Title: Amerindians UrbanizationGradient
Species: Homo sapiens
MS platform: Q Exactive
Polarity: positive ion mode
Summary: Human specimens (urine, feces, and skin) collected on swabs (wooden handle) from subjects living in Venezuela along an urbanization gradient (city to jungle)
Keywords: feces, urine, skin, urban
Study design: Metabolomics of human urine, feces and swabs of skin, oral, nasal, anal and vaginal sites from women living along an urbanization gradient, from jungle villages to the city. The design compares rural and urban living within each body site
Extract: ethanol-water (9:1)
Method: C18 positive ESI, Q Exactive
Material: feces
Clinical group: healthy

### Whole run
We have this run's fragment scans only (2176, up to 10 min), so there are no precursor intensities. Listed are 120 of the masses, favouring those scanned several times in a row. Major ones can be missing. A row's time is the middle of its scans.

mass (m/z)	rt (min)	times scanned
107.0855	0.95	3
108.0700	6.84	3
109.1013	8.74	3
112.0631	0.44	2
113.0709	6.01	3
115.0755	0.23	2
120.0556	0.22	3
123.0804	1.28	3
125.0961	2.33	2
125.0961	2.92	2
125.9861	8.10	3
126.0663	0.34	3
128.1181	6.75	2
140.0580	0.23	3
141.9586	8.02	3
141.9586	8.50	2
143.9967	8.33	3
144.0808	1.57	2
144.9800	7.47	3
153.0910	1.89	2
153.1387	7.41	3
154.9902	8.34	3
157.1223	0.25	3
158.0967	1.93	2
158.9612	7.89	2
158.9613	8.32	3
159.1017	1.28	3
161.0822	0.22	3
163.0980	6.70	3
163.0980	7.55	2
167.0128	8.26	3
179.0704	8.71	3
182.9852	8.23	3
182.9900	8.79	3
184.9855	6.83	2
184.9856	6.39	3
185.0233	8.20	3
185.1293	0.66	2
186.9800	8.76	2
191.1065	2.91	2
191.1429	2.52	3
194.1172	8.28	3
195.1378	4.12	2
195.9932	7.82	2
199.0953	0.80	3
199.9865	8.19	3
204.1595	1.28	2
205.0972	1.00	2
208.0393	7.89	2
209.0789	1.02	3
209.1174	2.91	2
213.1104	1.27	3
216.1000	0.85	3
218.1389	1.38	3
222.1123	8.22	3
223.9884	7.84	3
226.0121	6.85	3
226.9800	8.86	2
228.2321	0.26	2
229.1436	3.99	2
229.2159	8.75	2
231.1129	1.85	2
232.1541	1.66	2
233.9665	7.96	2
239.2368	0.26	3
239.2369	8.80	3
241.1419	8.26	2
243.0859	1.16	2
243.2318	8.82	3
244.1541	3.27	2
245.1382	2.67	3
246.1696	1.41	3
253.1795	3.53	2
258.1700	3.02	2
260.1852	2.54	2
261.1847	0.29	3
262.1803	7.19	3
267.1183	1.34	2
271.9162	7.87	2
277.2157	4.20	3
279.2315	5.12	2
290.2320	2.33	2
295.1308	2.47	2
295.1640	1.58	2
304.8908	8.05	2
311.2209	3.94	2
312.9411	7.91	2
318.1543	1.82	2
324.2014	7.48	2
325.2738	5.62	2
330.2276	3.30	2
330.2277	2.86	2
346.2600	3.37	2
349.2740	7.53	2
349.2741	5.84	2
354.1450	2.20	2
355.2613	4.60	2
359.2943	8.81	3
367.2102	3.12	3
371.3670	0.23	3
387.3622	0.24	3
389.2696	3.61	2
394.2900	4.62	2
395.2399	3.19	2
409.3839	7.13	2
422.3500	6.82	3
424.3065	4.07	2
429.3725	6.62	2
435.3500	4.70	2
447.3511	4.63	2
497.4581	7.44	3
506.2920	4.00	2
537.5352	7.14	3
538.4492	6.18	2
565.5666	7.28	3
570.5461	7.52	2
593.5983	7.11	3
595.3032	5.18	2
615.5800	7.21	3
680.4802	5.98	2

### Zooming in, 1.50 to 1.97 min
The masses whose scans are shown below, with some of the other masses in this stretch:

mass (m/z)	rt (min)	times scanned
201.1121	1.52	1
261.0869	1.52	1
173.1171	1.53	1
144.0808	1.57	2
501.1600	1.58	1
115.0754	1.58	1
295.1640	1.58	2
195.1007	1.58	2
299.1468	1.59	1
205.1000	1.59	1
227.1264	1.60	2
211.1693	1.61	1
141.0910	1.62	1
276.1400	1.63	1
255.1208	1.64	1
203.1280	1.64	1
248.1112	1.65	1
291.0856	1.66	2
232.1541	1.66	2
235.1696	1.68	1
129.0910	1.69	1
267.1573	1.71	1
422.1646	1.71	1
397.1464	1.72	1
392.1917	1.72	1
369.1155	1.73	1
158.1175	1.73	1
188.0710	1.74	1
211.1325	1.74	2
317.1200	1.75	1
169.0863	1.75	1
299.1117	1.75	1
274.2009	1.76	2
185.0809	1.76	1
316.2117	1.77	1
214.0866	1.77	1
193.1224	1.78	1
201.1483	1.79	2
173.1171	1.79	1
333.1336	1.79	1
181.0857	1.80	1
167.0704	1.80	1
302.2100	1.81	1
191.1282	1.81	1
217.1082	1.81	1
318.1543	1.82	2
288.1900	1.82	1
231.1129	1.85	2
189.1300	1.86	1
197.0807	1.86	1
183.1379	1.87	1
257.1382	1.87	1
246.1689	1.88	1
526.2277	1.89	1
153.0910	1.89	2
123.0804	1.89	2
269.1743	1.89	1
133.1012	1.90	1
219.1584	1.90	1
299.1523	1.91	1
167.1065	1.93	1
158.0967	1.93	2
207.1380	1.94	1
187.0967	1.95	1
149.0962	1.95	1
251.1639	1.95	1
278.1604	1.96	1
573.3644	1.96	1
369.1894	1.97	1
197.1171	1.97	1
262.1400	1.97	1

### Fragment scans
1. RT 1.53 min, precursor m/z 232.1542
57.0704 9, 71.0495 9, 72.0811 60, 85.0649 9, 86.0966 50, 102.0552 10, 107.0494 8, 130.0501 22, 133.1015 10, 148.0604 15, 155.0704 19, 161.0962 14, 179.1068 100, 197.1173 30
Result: Ion formula C11H22NO4+; adduct and structure open. Estimated probability 0.99.
Peak assignments: 57.0704 = C4H9+; 71.0495 = C4H7O+; 72.0811 = C4H10N+; 85.0649 = C5H9O+; 86.0966 = C5H12N+; 102.0552 = C4H8NO2+; 107.0494 = C7H7O+; 130.0501 = C5H8NO3+; 148.0604 = C5H10NO4+ loss of C6H12; 155.0704 = C8H11O3+; 161.0962 = C11H13O+; 179.1068 = C11H15O2+ loss of 2 H2O + NH3; 197.1173 = C11H17O3+ loss of H2O + NH3

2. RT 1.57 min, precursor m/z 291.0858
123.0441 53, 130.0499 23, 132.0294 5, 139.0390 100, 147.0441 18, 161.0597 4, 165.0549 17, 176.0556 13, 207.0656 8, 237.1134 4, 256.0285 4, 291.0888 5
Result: Tentative: epicatechin (C15H14O6, [M+H]+), Oc1cc(O)c2c(c1)OC(c1ccc(O)c(O)c1)C(O)C2, or a close isomer. Could also be 3`,4,4`,5,7-Pentahydroxyflavan (Oc1cc(O)c2c(c1)OC(c1ccc(O)c(O)c1)CC2O). (Flavonoids).
Peak assignments: 123.0441 = C7H7O2+; 139.0390 = C7H7O3+; 147.0441 = C9H7O2+; 161.0597 = C10H9O2+; 165.0549 = C9H9O3+; 207.0656 = C11H11O4+ loss of C4H4O2; 291.0888 = C15H15O6+ precursor

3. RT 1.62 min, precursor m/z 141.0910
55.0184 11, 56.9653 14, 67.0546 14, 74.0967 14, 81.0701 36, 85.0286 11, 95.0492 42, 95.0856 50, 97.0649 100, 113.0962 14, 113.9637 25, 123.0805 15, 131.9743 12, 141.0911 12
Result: Ion formula C8H13O2+; adduct and structure open. Estimated probability 0.99.
Peak assignments: 55.0184 = C3H3O+ loss of C5H10O; 67.0546 = C5H7+ loss of C3H6O2; 81.0701 = C6H9+ loss of C2H4O2; 85.0286 = C4H5O2+ loss of C4H8; 95.0492 = C6H7O+ loss of C2H6O; 95.0856 = C7H11+ loss of CH2O2; 97.0649 = C6H9O+ loss of C2H4O; 113.0962 = C7H13O+ loss of CO; 123.0805 = C8H11O+ loss of H2O; 141.0911 = C8H13O2+ precursor

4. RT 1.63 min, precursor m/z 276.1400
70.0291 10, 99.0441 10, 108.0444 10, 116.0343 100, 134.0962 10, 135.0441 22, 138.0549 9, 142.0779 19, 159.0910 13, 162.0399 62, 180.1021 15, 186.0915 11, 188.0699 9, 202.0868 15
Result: Small ions: 134.0962 C9H12N+, 70.0291 C3H4NO+.

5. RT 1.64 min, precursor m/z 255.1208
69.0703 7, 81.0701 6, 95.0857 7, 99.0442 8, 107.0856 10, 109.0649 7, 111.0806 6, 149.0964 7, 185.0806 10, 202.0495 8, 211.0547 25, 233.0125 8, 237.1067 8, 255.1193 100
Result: Ion C11H20NaO5+, likely [M+Na]+ of C11H20O5; structure open. This scan alone may not settle the call. Estimated probability 0.75.
Peak assignments: 69.0703 = C5H9+; 81.0701 = C6H9+; 95.0857 = C7H11+; 99.0442 = C5H7O2+; 107.0856 = C8H11+; 109.0649 = C7H9O+; 111.0806 = C7H11O+; 149.0964 = C10H13O+; 185.0806 = C9H13O4+; 255.1193 = C11H20NaO5+ precursor

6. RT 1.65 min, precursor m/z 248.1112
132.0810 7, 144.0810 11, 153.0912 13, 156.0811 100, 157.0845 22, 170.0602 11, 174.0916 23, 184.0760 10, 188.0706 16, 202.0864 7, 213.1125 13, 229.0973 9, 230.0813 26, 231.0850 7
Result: Best ion formula, uncertain: C13H15N2O3+. What was isolated is the M+1 isotope of that ion. Estimated probability 0.53.

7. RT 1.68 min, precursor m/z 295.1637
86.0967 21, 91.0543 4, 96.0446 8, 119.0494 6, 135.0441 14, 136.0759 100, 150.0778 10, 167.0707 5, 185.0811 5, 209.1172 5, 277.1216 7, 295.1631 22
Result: C15H22N2O4, [M+H]+: H-Tyr-Ile-OH or an isomer (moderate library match). CCC(C)C(NC(=O)C(N)Cc1ccc(O)cc1)C(=O)O The isomer H-Tyr-Leu-OH (CC(C)CC(NC(=O)C(N)Cc1ccc(O)cc1)C(=O)O) fits about as well. Compound class: Organic acids and derivatives > Carboxylic acids and derivatives.
Peak assignments: 86.0967 = C5H12N+; 91.0543 = C7H7+; 119.0494 = C8H7O+; 136.0759 = C8H10NO+; 150.0778 = C8H10N2O+•; 295.1631 = C15H23N2O4+ precursor

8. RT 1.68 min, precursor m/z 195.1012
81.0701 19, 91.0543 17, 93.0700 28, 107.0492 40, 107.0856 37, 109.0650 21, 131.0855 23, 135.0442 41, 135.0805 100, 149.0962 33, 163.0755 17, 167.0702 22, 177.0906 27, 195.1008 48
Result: Precursor ion composition C11H15O3+; no structure assigned.
Peak assignments: 81.0701 = C6H9+; 91.0543 = C7H7+; 93.0700 = C7H9+; 107.0492 = C7H7O+ loss of C4H8O2; 107.0856 = C8H11+ loss of C3H4O3; 109.0650 = C7H9O+ loss of C4H6O2; 131.0855 = C10H11+ loss of CH2O2 + H2O; 135.0442 = C8H7O2+ loss of C3H8O; 135.0805 = C9H11O+ loss of C2H4O2; 149.0962 = C10H13O+ loss of CH2O2; 163.0755 = C10H11O2+ loss of CH4O; 167.0702 = C9H11O3+ loss of C2H4; 177.0906 = C11H13O2+ loss of H2O; 195.1008 = C11H15O3+ precursor

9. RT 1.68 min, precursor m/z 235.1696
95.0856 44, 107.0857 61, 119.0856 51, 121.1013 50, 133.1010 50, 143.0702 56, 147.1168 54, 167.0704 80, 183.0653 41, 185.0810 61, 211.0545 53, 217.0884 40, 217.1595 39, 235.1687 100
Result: Ion formula C15H23O2+; adduct and structure open. Estimated probability 1.00.
Peak assignments: 95.0856 = C7H11+; 107.0857 = C8H11+; 119.0856 = C9H11+; 147.1168 = C11H15+ loss of C4H8O2; 217.1595 = C15H21O+ loss of H2O; 235.1687 = C15H23O2+ precursor

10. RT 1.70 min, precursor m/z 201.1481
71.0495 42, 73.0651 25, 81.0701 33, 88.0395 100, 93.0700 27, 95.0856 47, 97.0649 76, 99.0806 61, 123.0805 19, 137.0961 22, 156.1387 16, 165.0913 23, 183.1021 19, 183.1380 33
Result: Ion C11H21O3+, likely [M+H]+ of C11H20O3; structure open. Estimated probability 0.86.
Peak assignments: 71.0495 = C4H7O+; 73.0651 = C4H9O+; 81.0701 = C6H9+; 93.0700 = C7H9+; 95.0856 = C7H11+; 97.0649 = C6H9O+; 99.0806 = C6H11O+; 123.0805 = C8H11O+; 137.0961 = C9H13O+; 183.1380 = C11H19O2+ loss of H2O

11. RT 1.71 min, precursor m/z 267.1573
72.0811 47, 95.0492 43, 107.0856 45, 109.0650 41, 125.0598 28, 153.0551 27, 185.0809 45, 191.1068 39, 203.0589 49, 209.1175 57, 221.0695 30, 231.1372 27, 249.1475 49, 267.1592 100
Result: Losses from the precursor: H2O to 249.1475, 2 H2O to 231.1372. Small ions: 107.0856 C8H11+, 72.0811 C4H10N+.

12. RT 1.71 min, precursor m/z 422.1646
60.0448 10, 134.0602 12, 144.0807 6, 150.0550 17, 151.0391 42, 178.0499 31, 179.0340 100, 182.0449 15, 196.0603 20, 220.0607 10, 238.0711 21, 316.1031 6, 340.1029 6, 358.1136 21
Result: Best ion formula, uncertain: C17H28NO11+. Estimated probability 0.55.
Peak assignments: 150.0550 = C8H8NO2+; 151.0391 = C8H7O3+; 178.0499 = C9H8NO3+; 179.0340 = C9H7O4+; 182.0449 = C8H8NO4+; 196.0603 = C9H10NO4+; 220.0607 = C11H10NO4+; 316.1031 = C13H18NO8+; 340.1029 = C15H18NO8+; 358.1136 = C15H20NO9+

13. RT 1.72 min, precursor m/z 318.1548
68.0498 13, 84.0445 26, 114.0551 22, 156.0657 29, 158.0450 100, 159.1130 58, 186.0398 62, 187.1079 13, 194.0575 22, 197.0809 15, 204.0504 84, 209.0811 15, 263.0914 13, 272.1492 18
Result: Ion C14H24NO7+, likely [M+H]+ of C14H23NO7; structure open. Estimated probability 0.93. Class: Carboxylic acids and derivatives.
Peak assignments: 68.0498 = C4H6N+; 84.0445 = C4H6NO+; 114.0551 = C5H8NO2+; 156.0657 = C7H10NO3+; 158.0450 = C6H8NO4+; 186.0398 = C7H8NO5+; 197.0809 = C10H13O4+; 204.0504 = C7H10NO6+; 209.0811 = C11H13O4+; 272.1492 = C13H22NO5+ loss of CH2O2

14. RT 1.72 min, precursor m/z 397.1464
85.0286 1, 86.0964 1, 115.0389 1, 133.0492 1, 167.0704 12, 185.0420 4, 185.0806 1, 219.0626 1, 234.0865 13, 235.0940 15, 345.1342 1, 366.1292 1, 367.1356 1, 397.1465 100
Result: Tentatively Dihydrosyringin, COc1cc(CCCO)cc(OC)c1OC1OC(CO)C(O)C(O)C1O or a related isomer (C17H26O9, [M+Na]+). Estimated probability 0.51.
Possible structures for C17H26O9 [M+Na]+ (probability): Dihydrosyringin, COc1cc(CCCO)cc(OC)c1OC1OC(CO)C(O)C(O)C1O: 0.41; not listed: 0.59
Peak assignments: 85.0286 = C4H5O2+; 115.0389 = C5H7O3+; 133.0492 = C5H9O4+; 167.0704 = C9H11O3+; 185.0420 = C6H10NaO5+; 185.0806 = C9H13O4+; 219.0626 = C10H12NaO4+; 234.0865 = C11H15NaO4+•; 235.0940 = C11H16NaO4+; 367.1356 = C16H24NaO8+ loss of CH2O; 397.1465 = C17H26NaO9+ precursor

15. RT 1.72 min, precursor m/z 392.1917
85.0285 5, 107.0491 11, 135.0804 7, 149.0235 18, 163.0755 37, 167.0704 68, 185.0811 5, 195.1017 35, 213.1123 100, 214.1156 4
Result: Comes out with scan 14, and together they fit one molecule, C17H26O9, as [M+Na]+ there and [M+NH4]+ here. Tentatively Dihydrosyringin, COc1cc(CCCO)cc(OC)c1OC1OC(CO)C(O)C(O)C1O or a related isomer (C17H26O9, [M+NH4]+). Estimated probability 0.62. Class: Organooxygen compounds.
Peak assignments: 85.0285 = C4H5O2+; 107.0491 = C7H7O+; 135.0804 = C9H11O+; 149.0235 = C8H5O3+; 163.0755 = C10H11O2+; 167.0704 = C9H11O3+; 185.0811 = C9H13O4+; 195.1017 = C11H15O3+; 213.1123 = C11H17O4+

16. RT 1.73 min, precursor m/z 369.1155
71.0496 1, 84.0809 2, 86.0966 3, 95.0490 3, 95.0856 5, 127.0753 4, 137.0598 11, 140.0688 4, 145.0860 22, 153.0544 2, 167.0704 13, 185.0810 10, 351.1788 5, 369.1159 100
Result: Small ions: 95.0856 C7H11+, 86.0966 C5H12N+, 84.0809 C5H10N+.

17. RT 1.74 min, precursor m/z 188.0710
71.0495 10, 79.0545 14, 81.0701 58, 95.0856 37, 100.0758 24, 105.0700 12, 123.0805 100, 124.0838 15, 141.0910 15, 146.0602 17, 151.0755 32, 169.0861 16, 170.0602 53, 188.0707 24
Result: Best ion formula, uncertain: C11H10NO2+. Possibly formed in the source. Some main peaks are unassigned, so the spectrum may be mixed.

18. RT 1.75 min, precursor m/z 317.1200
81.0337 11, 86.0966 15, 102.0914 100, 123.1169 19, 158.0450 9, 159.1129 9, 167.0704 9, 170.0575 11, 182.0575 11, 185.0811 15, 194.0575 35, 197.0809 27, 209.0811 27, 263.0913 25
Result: Small ions: 123.1169 C9H15+, 86.0966 C5H12N+.

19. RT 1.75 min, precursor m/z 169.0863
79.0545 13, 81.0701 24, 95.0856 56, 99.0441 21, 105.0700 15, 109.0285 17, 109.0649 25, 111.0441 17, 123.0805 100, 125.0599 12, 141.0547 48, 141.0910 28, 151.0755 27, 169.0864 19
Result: Ion formula C9H13O3+; adduct and structure open. Estimated probability 1.00.
Peak assignments: 79.0545 = C6H7+ loss of C3H6O3; 81.0701 = C6H9+ loss of C3H4O3; 95.0856 = C7H11+ loss of C2H2O3; 99.0441 = C5H7O2+ loss of C4H6O; 105.0700 = C8H9+ loss of CH2O2 + H2O; 109.0285 = C6H5O2+ loss of C3H8O; 109.0649 = C7H9O+ loss of C2H4O2; 111.0441 = C6H7O2+ loss of C3H6O; 123.0805 = C8H11O+ loss of CH2O2; 125.0599 = C7H9O2+ loss of C2H4O; 141.0547 = C7H9O3+ loss of C2H4; 141.0910 = C8H13O2+ loss of CO; 151.0755 = C9H11O2+ loss of H2O; 169.0864 = C9H13O3+ precursor

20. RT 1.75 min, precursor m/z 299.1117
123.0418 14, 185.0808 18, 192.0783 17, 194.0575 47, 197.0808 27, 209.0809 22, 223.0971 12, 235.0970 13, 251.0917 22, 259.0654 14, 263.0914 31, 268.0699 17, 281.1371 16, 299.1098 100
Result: Losses from the precursor: CH5N to 268.0699, 2 H2O to 263.0914, CH2O2 + H2O to 235.0970.

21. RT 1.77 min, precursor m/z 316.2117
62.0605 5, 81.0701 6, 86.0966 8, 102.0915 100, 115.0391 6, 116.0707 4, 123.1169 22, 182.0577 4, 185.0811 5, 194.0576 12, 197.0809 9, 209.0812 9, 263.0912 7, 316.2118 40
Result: Ion C16H30NO5+, likely [M+H]+ of C16H29NO5; structure open. This scan alone may not settle the call. Estimated probability 0.91.
Possible structures for C16H29NO5 [M+H]+ (probability): COC(=O)CCC(=O)OCCN1C(C)(C)CC(O)CC1(C)C: 0.40; C=C(CC(=O)OC)OOCCN1C(C)(C)CC(O)CC1(C)C: 0.04; not listed: 0.56
Peak assignments: 62.0605 = C2H8NO+; 81.0701 = C6H9+; 86.0966 = C5H12N+; 102.0915 = C5H12NO+; 115.0391 = C5H7O3+; 116.0707 = C5H10NO2+; 123.1169 = C9H15+; 185.0811 = C9H13O4+; 316.2118 = C16H30NO5+ precursor

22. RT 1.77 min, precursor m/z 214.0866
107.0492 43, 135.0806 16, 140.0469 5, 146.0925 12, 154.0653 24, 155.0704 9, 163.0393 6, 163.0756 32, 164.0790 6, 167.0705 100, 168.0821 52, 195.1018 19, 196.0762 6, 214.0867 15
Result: Ion formula C13H12NO2+; adduct and structure open. This scan alone may not settle the call.

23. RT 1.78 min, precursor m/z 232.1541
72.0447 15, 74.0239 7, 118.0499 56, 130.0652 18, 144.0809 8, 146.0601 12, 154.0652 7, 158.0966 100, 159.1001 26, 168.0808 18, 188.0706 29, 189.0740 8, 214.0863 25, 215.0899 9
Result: Best ion formula, uncertain: C11H22NO4+.

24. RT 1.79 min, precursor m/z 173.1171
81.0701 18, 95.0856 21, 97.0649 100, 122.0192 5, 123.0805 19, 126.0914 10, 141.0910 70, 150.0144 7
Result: Ion C9H17O3+, likely [M+H]+ of C9H16O3; structure open. Estimated probability 0.95.
Possible structures for C9H16O3 [M+H]+ (probability): methyl 3-(oxan-3-yl)propanoate, COC(=O)CCC1CCCOC1: 0.11; not listed: 0.89
Peak assignments: 81.0701 = C6H9+ loss of C3H8O3; 95.0856 = C7H11+ loss of C2H6O3; 97.0649 = C6H9O+ loss of C3H8O2; 123.0805 = C8H11O+; 141.0910 = C8H13O2+ loss of CH4O

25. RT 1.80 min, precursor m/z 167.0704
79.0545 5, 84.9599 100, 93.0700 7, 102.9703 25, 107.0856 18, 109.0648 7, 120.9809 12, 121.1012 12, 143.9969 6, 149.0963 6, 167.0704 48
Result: Best ion formula, uncertain: C9H11O3+. Possibly formed in the source. Some main peaks are unassigned, so the spectrum may be mixed.

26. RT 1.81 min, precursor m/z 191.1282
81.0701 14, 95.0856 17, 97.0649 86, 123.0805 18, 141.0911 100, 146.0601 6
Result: Ion C9H19O4+, likely [M+H]+ of C9H18O4; structure open. Estimated probability 0.94.
Possible structures for C9H18O4 [M+H]+ (probability): 2-(methoxymethyl)-4,6-dimethyloxane-3,5-diol, COCC1OC(C)C(O)C(C)C1O: 0.04; methyl (6S)-6,8-dihydroxyoctanoate, COC(=O)CCCCC(O)CCO: 0.04; 2-(methoxymethyl)-5,6-dimethyloxane-3,4-diol, COCC1OC(C)C(C)C(O)C1O: 0.04; not listed: 0.88
Peak assignments: 81.0701 = C6H9+; 95.0856 = C7H11+; 97.0649 = C6H9O+; 123.0805 = C8H11O+; 141.0911 = C8H13O2+

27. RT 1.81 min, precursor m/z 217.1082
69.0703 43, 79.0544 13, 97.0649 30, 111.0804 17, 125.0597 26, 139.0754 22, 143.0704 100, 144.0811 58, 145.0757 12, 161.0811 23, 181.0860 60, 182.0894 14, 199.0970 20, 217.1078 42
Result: Ion C10H17O5+, likely [M+H]+ of C10H16O5; structure open. Estimated probability 0.73.
Peak assignments: 69.0703 = C5H9+; 79.0544 = C6H7+; 97.0649 = C6H9O+; 111.0804 = C7H11O+; 125.0597 = C7H9O2+ loss of C3H8O3; 139.0754 = C8H11O2+ loss of C2H6O3; 143.0704 = C7H11O3+ loss of C3H6O2; 161.0811 = C7H13O4+ loss of C3H4O; 181.0860 = C10H13O3+ loss of 2 H2O; 199.0970 = C10H15O4+ loss of H2O; 217.1078 = C10H17O5+ precursor

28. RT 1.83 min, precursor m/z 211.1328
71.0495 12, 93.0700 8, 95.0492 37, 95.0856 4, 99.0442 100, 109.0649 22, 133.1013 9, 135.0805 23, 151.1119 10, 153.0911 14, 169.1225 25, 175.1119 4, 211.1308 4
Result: Ion formula C12H19O3+; adduct and structure open. Estimated probability 1.00.
Peak assignments: 71.0495 = C4H7O+; 93.0700 = C7H9+; 95.0492 = C6H7O+; 95.0856 = C7H11+; 99.0442 = C5H7O2+; 109.0649 = C7H9O+; 135.0805 = C9H11O+ loss of C3H8O2; 151.1119 = C10H15O+ loss of C2H4O2; 153.0911 = C9H13O2+ loss of C3H6O; 169.1225 = C10H17O2+ loss of C2H2O; 175.1119 = C12H15O+ loss of 2 H2O; 211.1308 = C12H19O3+ precursor

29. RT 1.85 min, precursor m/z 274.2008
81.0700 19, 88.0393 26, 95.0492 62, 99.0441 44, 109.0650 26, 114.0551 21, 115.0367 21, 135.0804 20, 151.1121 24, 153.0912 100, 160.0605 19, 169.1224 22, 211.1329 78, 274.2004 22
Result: Ion formula C14H28NO4+; adduct and structure open. Estimated probability 0.92. Class: Carboxylic acids and derivatives. This scan alone may not settle the call.
Peak assignments: 81.0700 = C6H9+; 88.0393 = C3H6NO2+; 95.0492 = C6H7O+; 99.0441 = C5H7O2+; 109.0650 = C7H9O+; 114.0551 = C5H8NO2+; 135.0804 = C9H11O+; 160.0605 = C6H10NO4+; 169.1224 = C10H17O2+; 211.1329 = C12H19O3+; 274.2004 = C14H28NO4+ precursor

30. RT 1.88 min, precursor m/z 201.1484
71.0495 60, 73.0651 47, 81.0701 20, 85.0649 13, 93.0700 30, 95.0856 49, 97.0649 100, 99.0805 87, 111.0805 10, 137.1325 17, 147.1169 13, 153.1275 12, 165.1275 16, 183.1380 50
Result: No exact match. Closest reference: 10-Hydroxydecanoic acid, O=C(O)CCCCCCCCCO ([M+H-H2O]+ 171.1380), shifted by +30.0106 (+CH2O). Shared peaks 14, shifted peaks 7. Ion formula C11H21O3+. The scaffold is a hypothesis.
Peak assignments: 71.0495 = C4H7O+; 73.0651 = C4H9O+; 81.0701 = C6H9+; 85.0649 = C5H9O+; 93.0700 = C7H9+; 95.0856 = C7H11+; 97.0649 = C6H9O+; 99.0805 = C6H11O+; 111.0805 = C7H11O+ loss of C4H10O2; 153.1275 = C10H17O+ loss of CH4O2; 165.1275 = C11H17O+ loss of 2 H2O; 183.1380 = C11H19O2+ loss of H2O

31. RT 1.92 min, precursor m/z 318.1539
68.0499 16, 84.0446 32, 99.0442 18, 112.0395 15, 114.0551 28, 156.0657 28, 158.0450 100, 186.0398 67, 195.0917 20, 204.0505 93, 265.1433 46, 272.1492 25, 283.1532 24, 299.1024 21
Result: Ion formula C14H24NO7+; adduct and structure open. Estimated probability 0.97.
Peak assignments: 68.0499 = C4H6N+; 84.0446 = C4H6NO+; 99.0442 = C5H7O2+; 112.0395 = C5H6NO2+; 114.0551 = C5H8NO2+; 156.0657 = C7H10NO3+; 158.0450 = C6H8NO4+; 186.0398 = C7H8NO5+; 204.0505 = C7H10NO6+; 272.1492 = C13H22NO5+ loss of CH2O2

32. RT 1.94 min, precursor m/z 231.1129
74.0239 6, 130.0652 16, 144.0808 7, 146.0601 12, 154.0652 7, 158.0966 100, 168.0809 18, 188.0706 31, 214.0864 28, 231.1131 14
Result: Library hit: Tetrahydroharman-3-carboxylic acid; C13H14N2O2; [M+H]+; c12c([nH]c3ccccc13)C(C)NC(C(=O)O)C2. Compound class: Alkaloids and derivatives > Harmala alkaloids.
Peak assignments: 74.0239 = C2H4NO2+; 130.0652 = C9H8N+ indolylmethyl (quinolinium); 144.0808 = C10H10N+ loss of C3H5NO2; 146.0601 = C9H8NO+ loss of C4H7NO; 154.0652 = C11H8N+ loss of C2H7NO2; 158.0966 = C11H12N+ loss of C2H3NO2; 168.0809 = C12H10N+ loss of CH5NO2; 188.0706 = C11H10NO2+ loss of C2H5N; 214.0864 = C13H12NO2+ loss of NH3; 231.1131 = C13H15N2O2+ precursor

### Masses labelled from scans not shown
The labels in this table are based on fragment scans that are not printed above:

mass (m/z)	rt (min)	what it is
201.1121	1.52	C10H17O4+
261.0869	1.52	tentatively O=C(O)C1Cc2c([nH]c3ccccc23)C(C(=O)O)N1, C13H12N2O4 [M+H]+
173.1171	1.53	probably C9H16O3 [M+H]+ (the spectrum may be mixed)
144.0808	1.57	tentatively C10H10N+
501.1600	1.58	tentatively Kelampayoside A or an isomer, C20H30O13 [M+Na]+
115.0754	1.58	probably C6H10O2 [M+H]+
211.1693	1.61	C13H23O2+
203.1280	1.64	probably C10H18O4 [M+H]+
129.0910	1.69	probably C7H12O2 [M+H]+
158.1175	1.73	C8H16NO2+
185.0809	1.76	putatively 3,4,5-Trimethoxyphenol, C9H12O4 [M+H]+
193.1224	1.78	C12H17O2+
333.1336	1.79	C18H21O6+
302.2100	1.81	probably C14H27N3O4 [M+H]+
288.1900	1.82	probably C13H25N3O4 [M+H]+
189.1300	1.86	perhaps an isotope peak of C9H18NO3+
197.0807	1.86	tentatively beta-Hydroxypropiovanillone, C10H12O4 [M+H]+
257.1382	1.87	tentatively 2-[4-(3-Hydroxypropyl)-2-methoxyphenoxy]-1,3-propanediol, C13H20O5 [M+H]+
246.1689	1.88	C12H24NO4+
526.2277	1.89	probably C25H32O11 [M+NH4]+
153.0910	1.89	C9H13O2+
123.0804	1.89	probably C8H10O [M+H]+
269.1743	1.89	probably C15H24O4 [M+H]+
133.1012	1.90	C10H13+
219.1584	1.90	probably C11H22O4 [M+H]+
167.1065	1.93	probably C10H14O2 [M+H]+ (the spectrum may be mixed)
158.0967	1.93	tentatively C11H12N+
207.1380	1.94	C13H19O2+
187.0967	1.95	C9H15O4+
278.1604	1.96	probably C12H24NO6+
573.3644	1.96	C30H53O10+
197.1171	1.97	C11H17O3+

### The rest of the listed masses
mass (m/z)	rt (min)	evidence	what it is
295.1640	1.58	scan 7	tentatively H-Tyr-Ile-OH or an isomer, C15H22N2O4 [M+H]+
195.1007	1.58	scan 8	C11H15O3+
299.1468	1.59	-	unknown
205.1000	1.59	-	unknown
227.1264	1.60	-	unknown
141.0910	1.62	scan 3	C8H13O2+
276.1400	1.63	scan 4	unknown
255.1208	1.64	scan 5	probably C11H20O5 [M+Na]+
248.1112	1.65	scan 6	perhaps an isotope peak of C13H15N2O3+
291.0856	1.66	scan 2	tentatively epicatechin or an isomer, C15H14O6 [M+H]+
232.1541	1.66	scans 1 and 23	C11H22NO4+
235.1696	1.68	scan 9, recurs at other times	C15H23O2+ (perhaps background, or a peak's tail)
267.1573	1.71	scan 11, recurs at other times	unknown (perhaps background, or a peak's tail)
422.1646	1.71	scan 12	tentatively C17H28NO11+
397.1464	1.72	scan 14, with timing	probably [M+Na]+ of the molecule that gives 392.1917 (tentatively Dihydrosyringin or an isomer)
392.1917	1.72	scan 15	tentatively Dihydrosyringin or an isomer, C17H26O9 [M+NH4]+
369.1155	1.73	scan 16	unknown
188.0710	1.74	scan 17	tentatively C11H10NO2+ (the spectrum may be mixed)
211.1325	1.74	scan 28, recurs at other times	C12H19O3+ (perhaps background, or a peak's tail)
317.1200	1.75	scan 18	unknown
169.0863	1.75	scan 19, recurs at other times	C9H13O3+ (perhaps background, or a peak's tail)
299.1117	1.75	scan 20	unknown
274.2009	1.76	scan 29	probably C14H28NO4+
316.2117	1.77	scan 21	probably C16H29NO5 [M+H]+
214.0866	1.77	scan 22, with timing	probably [M+H-NH3]+ of the molecule that gives 231.1129 (putatively Tetrahydroharman-3-carboxylic acid)
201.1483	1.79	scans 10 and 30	probably C11H20O3 [M+H]+
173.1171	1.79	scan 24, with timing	probably [M+H-H2O]+ of the molecule that gives 191.1282 (C9H18O4)
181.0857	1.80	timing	probably [M+H-2H2O]+ of the molecule that gives 217.1082 (C10H16O5)
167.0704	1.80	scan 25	tentatively C9H11O3+ (the spectrum may be mixed)
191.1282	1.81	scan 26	probably C9H18O4 [M+H]+
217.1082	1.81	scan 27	probably C10H16O5 [M+H]+
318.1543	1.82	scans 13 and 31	probably C14H23NO7 [M+H]+
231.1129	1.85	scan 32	putatively Tetrahydroharman-3-carboxylic acid, C13H14N2O2 [M+H]+
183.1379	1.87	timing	probably [M+H-H2O]+ of the molecule that gives 201.1483 (C11H20O3)
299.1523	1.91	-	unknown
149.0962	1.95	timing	probably [M+H-H2O]+ of the molecule that gives 167.1065 (C10H14O2)
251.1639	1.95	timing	probably [M+H-H2O]+ of the molecule that gives 269.1743 (C15H24O4)
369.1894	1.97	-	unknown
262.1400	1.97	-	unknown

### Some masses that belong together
- At 1.72 min, 2 masses probably come from one molecule, tentatively Dihydrosyringin or an isomer (C17H26O9): 392.1917 [M+NH4]+ and 397.1464 [M+Na]+.
- At 1.79 min, 2 masses probably come from one molecule, C11H20O3: 201.1483 [M+H]+ and 183.1379 [M+H-H2O]+.
- At 1.81 min, 2 masses probably come from one molecule, C9H18O4: 191.1282 [M+H]+ and 173.1171 [M+H-H2O]+.
- At 1.81 min, 2 masses probably come from one molecule, C10H16O5: 217.1082 [M+H]+ and 181.0857 [M+H-2H2O]+.
- At 1.85 min, 2 masses probably come from one molecule, putatively Tetrahydroharman-3-carboxylic acid (C13H14N2O2): 231.1129 [M+H]+ and 214.0866 [M+H-NH3]+.
- At 1.89 min, 2 masses probably come from one molecule, C15H24O4: 269.1743 [M+H]+ and 251.1639 [M+H-H2O]+.
- At 1.93 min, 2 masses probably come from one molecule, C10H14O2: 167.1065 [M+H]+ and 149.0962 [M+H-H2O]+.